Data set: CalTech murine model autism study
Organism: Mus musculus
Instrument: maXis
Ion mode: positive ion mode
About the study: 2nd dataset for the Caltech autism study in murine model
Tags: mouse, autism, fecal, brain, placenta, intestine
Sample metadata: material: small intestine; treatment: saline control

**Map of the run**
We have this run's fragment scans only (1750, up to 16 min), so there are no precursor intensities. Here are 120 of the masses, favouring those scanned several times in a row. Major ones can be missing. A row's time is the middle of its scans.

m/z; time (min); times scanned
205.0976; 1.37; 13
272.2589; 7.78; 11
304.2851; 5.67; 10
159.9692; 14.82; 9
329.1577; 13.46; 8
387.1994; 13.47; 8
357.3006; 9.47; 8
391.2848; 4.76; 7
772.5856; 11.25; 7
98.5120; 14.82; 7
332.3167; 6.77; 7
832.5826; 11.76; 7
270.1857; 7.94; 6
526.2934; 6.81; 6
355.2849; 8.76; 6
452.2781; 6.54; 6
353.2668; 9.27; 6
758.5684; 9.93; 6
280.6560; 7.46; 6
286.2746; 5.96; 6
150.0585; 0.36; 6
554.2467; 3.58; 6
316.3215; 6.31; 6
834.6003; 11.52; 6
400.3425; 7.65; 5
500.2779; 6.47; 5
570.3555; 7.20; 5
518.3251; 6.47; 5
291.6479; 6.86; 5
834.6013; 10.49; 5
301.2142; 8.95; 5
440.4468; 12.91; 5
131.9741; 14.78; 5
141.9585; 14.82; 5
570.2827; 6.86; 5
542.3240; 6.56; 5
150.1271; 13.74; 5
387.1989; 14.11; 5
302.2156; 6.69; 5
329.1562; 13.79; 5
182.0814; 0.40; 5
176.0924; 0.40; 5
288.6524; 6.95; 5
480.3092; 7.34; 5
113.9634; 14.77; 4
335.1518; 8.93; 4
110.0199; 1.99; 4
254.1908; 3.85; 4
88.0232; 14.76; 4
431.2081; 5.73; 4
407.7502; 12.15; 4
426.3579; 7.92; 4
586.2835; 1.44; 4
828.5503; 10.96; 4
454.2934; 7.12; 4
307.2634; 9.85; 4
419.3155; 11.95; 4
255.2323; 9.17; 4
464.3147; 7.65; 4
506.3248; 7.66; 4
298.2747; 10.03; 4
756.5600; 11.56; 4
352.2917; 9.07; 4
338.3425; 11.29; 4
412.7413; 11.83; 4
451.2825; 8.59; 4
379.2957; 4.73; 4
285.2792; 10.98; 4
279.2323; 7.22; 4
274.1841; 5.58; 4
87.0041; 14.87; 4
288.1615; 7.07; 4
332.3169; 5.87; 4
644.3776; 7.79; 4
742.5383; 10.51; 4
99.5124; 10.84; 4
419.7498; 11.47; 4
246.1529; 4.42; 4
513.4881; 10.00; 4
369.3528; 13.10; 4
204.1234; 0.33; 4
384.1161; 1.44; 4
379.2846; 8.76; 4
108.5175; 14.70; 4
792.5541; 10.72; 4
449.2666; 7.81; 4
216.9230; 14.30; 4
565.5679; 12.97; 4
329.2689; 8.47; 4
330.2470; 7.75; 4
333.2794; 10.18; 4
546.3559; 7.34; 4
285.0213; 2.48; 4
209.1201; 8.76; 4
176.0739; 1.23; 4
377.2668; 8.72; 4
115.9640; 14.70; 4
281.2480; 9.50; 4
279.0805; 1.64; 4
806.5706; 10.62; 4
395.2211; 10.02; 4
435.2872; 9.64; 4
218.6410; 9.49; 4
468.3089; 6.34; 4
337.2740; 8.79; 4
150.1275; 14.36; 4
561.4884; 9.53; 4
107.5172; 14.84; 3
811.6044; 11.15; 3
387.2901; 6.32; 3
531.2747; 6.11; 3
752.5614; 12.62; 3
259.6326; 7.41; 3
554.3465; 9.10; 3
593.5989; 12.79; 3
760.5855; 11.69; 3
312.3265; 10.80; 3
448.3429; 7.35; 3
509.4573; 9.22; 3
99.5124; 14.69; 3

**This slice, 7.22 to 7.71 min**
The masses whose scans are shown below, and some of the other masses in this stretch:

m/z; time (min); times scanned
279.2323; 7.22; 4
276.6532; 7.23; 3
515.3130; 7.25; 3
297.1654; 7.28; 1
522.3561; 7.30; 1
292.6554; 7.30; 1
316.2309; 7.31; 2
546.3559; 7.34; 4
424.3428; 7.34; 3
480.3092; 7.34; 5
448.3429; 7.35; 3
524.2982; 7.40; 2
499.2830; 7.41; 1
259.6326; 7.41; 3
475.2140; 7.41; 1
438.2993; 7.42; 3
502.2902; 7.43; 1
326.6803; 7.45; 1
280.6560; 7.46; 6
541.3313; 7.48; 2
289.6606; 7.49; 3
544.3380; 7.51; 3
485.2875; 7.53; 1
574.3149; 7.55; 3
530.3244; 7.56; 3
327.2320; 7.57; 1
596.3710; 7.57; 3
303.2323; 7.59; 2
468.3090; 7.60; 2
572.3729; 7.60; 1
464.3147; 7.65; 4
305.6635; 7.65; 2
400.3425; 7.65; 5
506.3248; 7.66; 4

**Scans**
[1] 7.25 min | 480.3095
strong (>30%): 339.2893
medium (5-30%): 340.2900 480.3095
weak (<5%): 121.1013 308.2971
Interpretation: Fragments are those of a lysophosphatidylethanolamine. Mass fits LPE 18:1, C23H46NO7P, as [M+H]+. The chain is known only by its carbons and double bonds.
Peak formulas, by exact mass: 480.3095 = C23H47NO7P+ precursor; 339.2893 = C21H39O3+

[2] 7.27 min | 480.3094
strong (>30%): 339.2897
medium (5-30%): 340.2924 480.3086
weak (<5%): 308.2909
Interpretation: Fragments are those of a lysophosphatidylethanolamine. Mass fits LPE 18:1, C23H46NO7P, as [M+H]+.
Peak formulas, by exact mass: 480.3086 = C23H47NO7P+ precursor; 339.2897 = C21H39O3+

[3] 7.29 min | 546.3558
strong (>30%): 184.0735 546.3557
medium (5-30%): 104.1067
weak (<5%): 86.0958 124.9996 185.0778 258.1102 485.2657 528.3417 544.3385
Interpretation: Likely formula C28H52NO7P ([M+H]+, ion C28H53NO7P+). Class: Glycerophospholipids.
Peak formulas, by exact mass: 546.3557 = C28H53NO7P+ precursor; 184.0735 = C5H15NO4P+; 124.9996 = C2H6O4P+; 104.1067 = C5H14NO+

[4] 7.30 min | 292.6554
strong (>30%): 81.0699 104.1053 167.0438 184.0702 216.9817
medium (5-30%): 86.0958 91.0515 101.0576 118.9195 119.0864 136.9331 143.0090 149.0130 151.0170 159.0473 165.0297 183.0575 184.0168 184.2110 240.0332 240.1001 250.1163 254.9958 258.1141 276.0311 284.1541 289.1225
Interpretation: Fragments with one fitting formula: 86.0958 C5H12N+, 81.0699 C6H9+. Commonly read as 86.0958 (leucine or isoleucine immonium), though other structures fit.

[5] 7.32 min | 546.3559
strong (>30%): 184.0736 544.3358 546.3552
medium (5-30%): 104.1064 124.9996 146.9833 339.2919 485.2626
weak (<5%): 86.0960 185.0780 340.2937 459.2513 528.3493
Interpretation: Likely formula C28H52NO7P ([M+H]+, ion C28H53NO7P+). Class: Glycerophospholipids.
Peak formulas, by exact mass: 546.3552 = C28H53NO7P+ precursor; 184.0736 = C5H15NO4P+; 146.9833 = C4H4O4P+; 124.9996 = C2H6O4P+; 104.1064 = C5H14NO+; 86.0960 = C5H12N+

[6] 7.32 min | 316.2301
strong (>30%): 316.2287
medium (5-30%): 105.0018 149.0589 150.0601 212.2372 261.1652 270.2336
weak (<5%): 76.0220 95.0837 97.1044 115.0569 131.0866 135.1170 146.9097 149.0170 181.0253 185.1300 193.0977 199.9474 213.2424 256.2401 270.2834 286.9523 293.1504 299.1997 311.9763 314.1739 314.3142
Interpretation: Ion formula probably C17H34NO2S+. This scan alone may not settle the call.

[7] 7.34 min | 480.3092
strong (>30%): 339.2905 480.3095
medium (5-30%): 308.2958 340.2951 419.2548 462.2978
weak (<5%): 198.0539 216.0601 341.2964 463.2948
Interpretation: lysophosphatidylethanolamine; LPE 18:1; C23H46NO7P; [M+H]+.
Peak formulas, by exact mass: 480.3095 = C23H47NO7P+ precursor; 462.2978 = C23H45NO6P+ (loss of H2O); 419.2548 = C21H40O6P+ (loss of C2H7NO); 339.2905 = C21H39O3+; 308.2958 = C20H38NO+

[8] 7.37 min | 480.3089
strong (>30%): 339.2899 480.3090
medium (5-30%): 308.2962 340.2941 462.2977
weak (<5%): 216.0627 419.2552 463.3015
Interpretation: Lipid: LPE 18:1 (C23H46NO7P, [M+H]+).
Peak formulas, by exact mass: 480.3090 = C23H47NO7P+ precursor; 462.2977 = C23H45NO6P+ (loss of H2O); 419.2552 = C21H40O6P+ (loss of C2H7NO); 339.2899 = C21H39O3+; 216.0627 = C5H15NO6P+

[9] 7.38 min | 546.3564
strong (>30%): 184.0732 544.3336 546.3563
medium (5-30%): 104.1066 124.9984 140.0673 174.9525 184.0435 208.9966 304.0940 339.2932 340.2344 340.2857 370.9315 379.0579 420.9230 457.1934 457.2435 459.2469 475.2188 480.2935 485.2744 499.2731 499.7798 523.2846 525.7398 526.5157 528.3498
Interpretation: LPC 20:3, C28H52NO7P, [M+H]+; lysophosphatidylcholine by its class-specific fragments.
Peak formulas, by exact mass: 546.3563 = C28H53NO7P+ precursor; 340.2857 = C20H38NO3+; 304.0940 = C12H19NO6P+; 184.0732 = C5H15NO4P+; 104.1066 = C5H14NO+

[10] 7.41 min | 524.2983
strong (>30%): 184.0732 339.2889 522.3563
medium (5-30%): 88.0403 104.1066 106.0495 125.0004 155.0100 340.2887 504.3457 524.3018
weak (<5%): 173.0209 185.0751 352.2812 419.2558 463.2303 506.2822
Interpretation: Likely formula C24H46NO9P ([M+H]+, ion C24H47NO9P+). Class: Glycerophospholipids.
Peak formulas, by exact mass: 524.3018 = C24H47NO9P+ precursor; 419.2558 = C21H40O6P+; 339.2889 = C21H39O3+; 184.0732 = C5H15NO4P+; 173.0209 = C3H10O6P+; 155.0100 = C3H8O5P+; 125.0004 = C2H6O4P+; 106.0495 = C3H8NO3+; 104.1066 = C5H14NO+

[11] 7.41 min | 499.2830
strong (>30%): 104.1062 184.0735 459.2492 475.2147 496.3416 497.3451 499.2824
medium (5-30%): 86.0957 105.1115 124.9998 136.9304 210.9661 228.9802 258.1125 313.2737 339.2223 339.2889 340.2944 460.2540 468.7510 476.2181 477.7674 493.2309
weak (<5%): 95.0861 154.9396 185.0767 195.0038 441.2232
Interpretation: Fragments with one fitting formula: 104.1062 C5H14NO+, 86.0957 C5H12N+. Commonly read as 104.1062 (choline), though other structures fit.

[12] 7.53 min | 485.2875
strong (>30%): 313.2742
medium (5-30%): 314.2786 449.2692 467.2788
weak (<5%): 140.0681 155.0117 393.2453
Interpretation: LPG 16:0, C22H45O9P, [M+H]+ (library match). Belongs to lysophosphatidylglycerol.
Peak formulas, by exact mass: 313.2742 = C19H37O3+

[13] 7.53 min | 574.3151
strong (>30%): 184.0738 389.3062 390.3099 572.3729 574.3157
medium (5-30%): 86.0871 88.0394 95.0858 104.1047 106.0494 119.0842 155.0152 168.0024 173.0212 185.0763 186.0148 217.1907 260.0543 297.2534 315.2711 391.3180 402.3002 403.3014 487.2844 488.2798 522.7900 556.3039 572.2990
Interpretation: Lipid LPS 22:4 (C28H48NO9P, [M+H]+); chains and positions are not fixed.
Peak formulas, by exact mass: 574.3157 = C28H49NO9P+ precursor; 556.3039 = C28H47NO8P+ (loss of H2O); 402.3002 = C25H40NO3+; 389.3062 = C25H41O3+; 260.0543 = C13H10NO5+; 184.0738 = C5H15NO4P+; 173.0212 = C3H10O6P+; 106.0494 = C3H8NO3+; 95.0858 = C7H11+; 88.0394 = C3H6NO2+

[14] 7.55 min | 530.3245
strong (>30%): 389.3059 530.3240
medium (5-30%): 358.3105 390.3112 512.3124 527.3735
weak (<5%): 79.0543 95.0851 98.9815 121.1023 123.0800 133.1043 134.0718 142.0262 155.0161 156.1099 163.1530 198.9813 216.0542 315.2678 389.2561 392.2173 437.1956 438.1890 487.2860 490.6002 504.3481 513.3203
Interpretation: [M+H]+ of LPE 22:4, C27H48NO7P (rule-based lipid annotation).
Peak formulas, by exact mass: 530.3240 = C27H49NO7P+ precursor; 512.3124 = C27H47NO6P+ (loss of H2O); 389.3059 = C25H41O3+; 389.2561 = C23H35NO4+•; 358.3105 = C24H40NO+; 315.2678 = C22H35O+; 142.0262 = C2H9NO4P+; 123.0800 = C8H11O+; 95.0851 = C7H11+; 79.0543 = C6H7+

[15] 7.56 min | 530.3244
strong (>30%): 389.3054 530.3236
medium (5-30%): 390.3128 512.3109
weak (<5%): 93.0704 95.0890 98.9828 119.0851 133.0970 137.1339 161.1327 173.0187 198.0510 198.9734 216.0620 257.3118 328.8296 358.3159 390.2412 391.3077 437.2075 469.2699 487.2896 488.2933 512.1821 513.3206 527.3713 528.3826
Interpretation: LPE 22:4, C27H48NO7P, [M+H]+; lysophosphatidylethanolamine by its class-specific fragments.
Peak formulas, by exact mass: 530.3236 = C27H49NO7P+ precursor; 513.3206 = C27H48NO6P+•; 512.3109 = C27H47NO6P+ (loss of H2O); 469.2699 = C25H42O6P+ (loss of C2H7NO); 390.3128 = C21H45NO3P+; 390.2412 = C19H37NO5P+; 389.3054 = C25H41O3+; 216.0620 = C5H15NO6P+; 161.1327 = C12H17+; 119.0851 = C9H11+; 93.0704 = C7H9+

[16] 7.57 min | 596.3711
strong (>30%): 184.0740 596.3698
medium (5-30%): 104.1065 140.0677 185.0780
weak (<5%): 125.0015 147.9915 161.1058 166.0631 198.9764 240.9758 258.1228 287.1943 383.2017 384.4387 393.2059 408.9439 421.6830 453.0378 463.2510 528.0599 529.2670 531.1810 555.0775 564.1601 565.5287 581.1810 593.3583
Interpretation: Fragments are those of a lysophosphatidylcholine. Mass fits LPC 24:6, C32H54NO7P, as [M+H]+.
Peak formulas, by exact mass: 596.3698 = C32H55NO7P+ precursor; 184.0740 = C5H15NO4P+; 166.0631 = C5H13NO3P+; 104.1065 = C5H14NO+

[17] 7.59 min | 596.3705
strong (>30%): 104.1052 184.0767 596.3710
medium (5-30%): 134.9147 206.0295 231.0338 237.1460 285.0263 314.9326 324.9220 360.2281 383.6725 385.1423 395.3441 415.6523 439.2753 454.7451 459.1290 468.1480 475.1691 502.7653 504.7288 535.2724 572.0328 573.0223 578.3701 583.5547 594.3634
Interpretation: Ion formula probably C32H55NO7P+. This scan alone may not settle the call. Much of the strong signal is not assigned to this ion.

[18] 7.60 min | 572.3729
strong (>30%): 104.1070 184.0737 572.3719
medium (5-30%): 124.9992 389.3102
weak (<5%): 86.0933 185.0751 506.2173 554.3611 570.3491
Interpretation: Lipid LPC 22:4 (C30H54NO7P, [M+H]+); chains and positions are not fixed.
Peak formulas, by exact mass: 572.3719 = C30H55NO7P+ precursor; 554.3611 = C30H53NO6P+ (loss of H2O); 184.0737 = C5H15NO4P+; 124.9992 = C2H6O4P+; 104.1070 = C5H14NO+

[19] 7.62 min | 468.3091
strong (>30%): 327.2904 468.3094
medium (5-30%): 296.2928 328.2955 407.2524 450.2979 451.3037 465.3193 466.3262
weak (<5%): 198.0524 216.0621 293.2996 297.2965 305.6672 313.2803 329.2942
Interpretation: LPE 17:0, C22H46NO7P, [M+H]+; lysophosphatidylethanolamine by its class-specific fragments.
Peak formulas, by exact mass: 468.3094 = C22H47NO7P+ precursor; 450.2979 = C22H45NO6P+ (loss of H2O); 327.2904 = C20H39O3+; 216.0621 = C5H15NO6P+; 198.0524 = C5H13NO5P+

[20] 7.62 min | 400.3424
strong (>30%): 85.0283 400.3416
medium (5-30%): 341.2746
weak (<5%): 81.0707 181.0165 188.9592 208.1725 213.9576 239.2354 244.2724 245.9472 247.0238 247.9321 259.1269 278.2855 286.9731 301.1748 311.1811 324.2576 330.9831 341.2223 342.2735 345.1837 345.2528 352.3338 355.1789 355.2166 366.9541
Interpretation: Composition C23H46NO4+; not identified further. Class: Fatty Acyls.
Peak formulas, by exact mass: 400.3416 = C23H46NO4+ precursor; 85.0283 = C4H5O2+; 81.0707 = C6H9+

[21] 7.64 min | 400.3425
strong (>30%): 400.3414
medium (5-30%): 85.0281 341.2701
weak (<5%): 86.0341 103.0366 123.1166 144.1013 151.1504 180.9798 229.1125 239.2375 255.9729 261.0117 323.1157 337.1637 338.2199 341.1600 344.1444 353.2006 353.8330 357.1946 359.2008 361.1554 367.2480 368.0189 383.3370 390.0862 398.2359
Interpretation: Level 3: CAR 16:0 | C23H45NO4 | [M+H]+.
Peak formulas, by exact mass: 400.3414 = C23H46NO4+ precursor; 239.2375 = C16H31O+; 144.1013 = C7H14NO2+; 85.0281 = C4H5O2+

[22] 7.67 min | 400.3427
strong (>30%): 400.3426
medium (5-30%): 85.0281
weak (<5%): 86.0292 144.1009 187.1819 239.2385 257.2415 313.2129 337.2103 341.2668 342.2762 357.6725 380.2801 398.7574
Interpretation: [M+H]+ of CAR 16:0, C23H45NO4 (rule-based lipid annotation).
Peak formulas, by exact mass: 400.3426 = C23H46NO4+ precursor; 341.2668 = C20H37O4+ (loss of C3H9N); 144.1009 = C7H14NO2+; 85.0281 = C4H5O2+

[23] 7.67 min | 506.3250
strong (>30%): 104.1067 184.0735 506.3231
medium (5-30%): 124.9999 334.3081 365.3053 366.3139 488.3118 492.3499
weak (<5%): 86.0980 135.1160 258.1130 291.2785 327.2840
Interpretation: Composition C25H49NO7P+; not identified further. Class: Glycerophospholipids.
Peak formulas, by exact mass: 506.3231 = C25H49NO7P+ precursor; 488.3118 = C25H47NO6P+ (loss of H2O); 366.3139 = C19H45NO3P+; 365.3053 = C23H41O3+; 258.1130 = C15H16NO3+; 184.0735 = C5H15NO4P+; 124.9999 = C2H6O4P+; 104.1067 = C5H14NO+

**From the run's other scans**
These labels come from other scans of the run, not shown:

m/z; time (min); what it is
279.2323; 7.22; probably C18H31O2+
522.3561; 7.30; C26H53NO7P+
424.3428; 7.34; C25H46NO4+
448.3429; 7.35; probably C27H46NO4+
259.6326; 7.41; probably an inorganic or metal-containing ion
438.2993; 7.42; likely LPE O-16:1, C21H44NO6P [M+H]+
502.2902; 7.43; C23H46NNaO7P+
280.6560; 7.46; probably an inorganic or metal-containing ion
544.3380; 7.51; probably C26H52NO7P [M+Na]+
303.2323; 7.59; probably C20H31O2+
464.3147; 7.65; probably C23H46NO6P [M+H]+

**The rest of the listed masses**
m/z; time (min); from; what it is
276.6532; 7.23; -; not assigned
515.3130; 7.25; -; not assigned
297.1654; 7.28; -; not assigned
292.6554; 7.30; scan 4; not assigned
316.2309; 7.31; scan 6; tentatively C17H34NO2S+
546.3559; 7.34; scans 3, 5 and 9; LPC 20:3, C28H52NO7P [M+H]+
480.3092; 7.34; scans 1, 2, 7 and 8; LPE 18:1, C23H46NO7P [M+H]+
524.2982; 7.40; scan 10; probably C24H46NO9P [M+H]+
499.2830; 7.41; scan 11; not assigned
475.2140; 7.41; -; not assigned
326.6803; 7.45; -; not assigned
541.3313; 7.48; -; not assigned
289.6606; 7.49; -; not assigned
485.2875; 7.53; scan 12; putatively LPG 16:0, C22H45O9P [M+H]+
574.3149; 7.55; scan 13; LPS 22:4, C28H48NO9P [M+H]+
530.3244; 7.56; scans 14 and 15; LPE 22:4, C27H48NO7P [M+H]+
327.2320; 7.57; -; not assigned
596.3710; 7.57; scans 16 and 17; LPC 24:6, C32H54NO7P [M+H]+
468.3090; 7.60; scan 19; LPE 17:0, C22H46NO7P [M+H]+
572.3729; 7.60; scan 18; LPC 22:4, C30H54NO7P [M+H]+
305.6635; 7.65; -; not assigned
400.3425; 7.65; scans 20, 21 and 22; CAR 16:0, C23H45NO4 [M+H]+
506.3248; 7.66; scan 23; C25H49NO7P+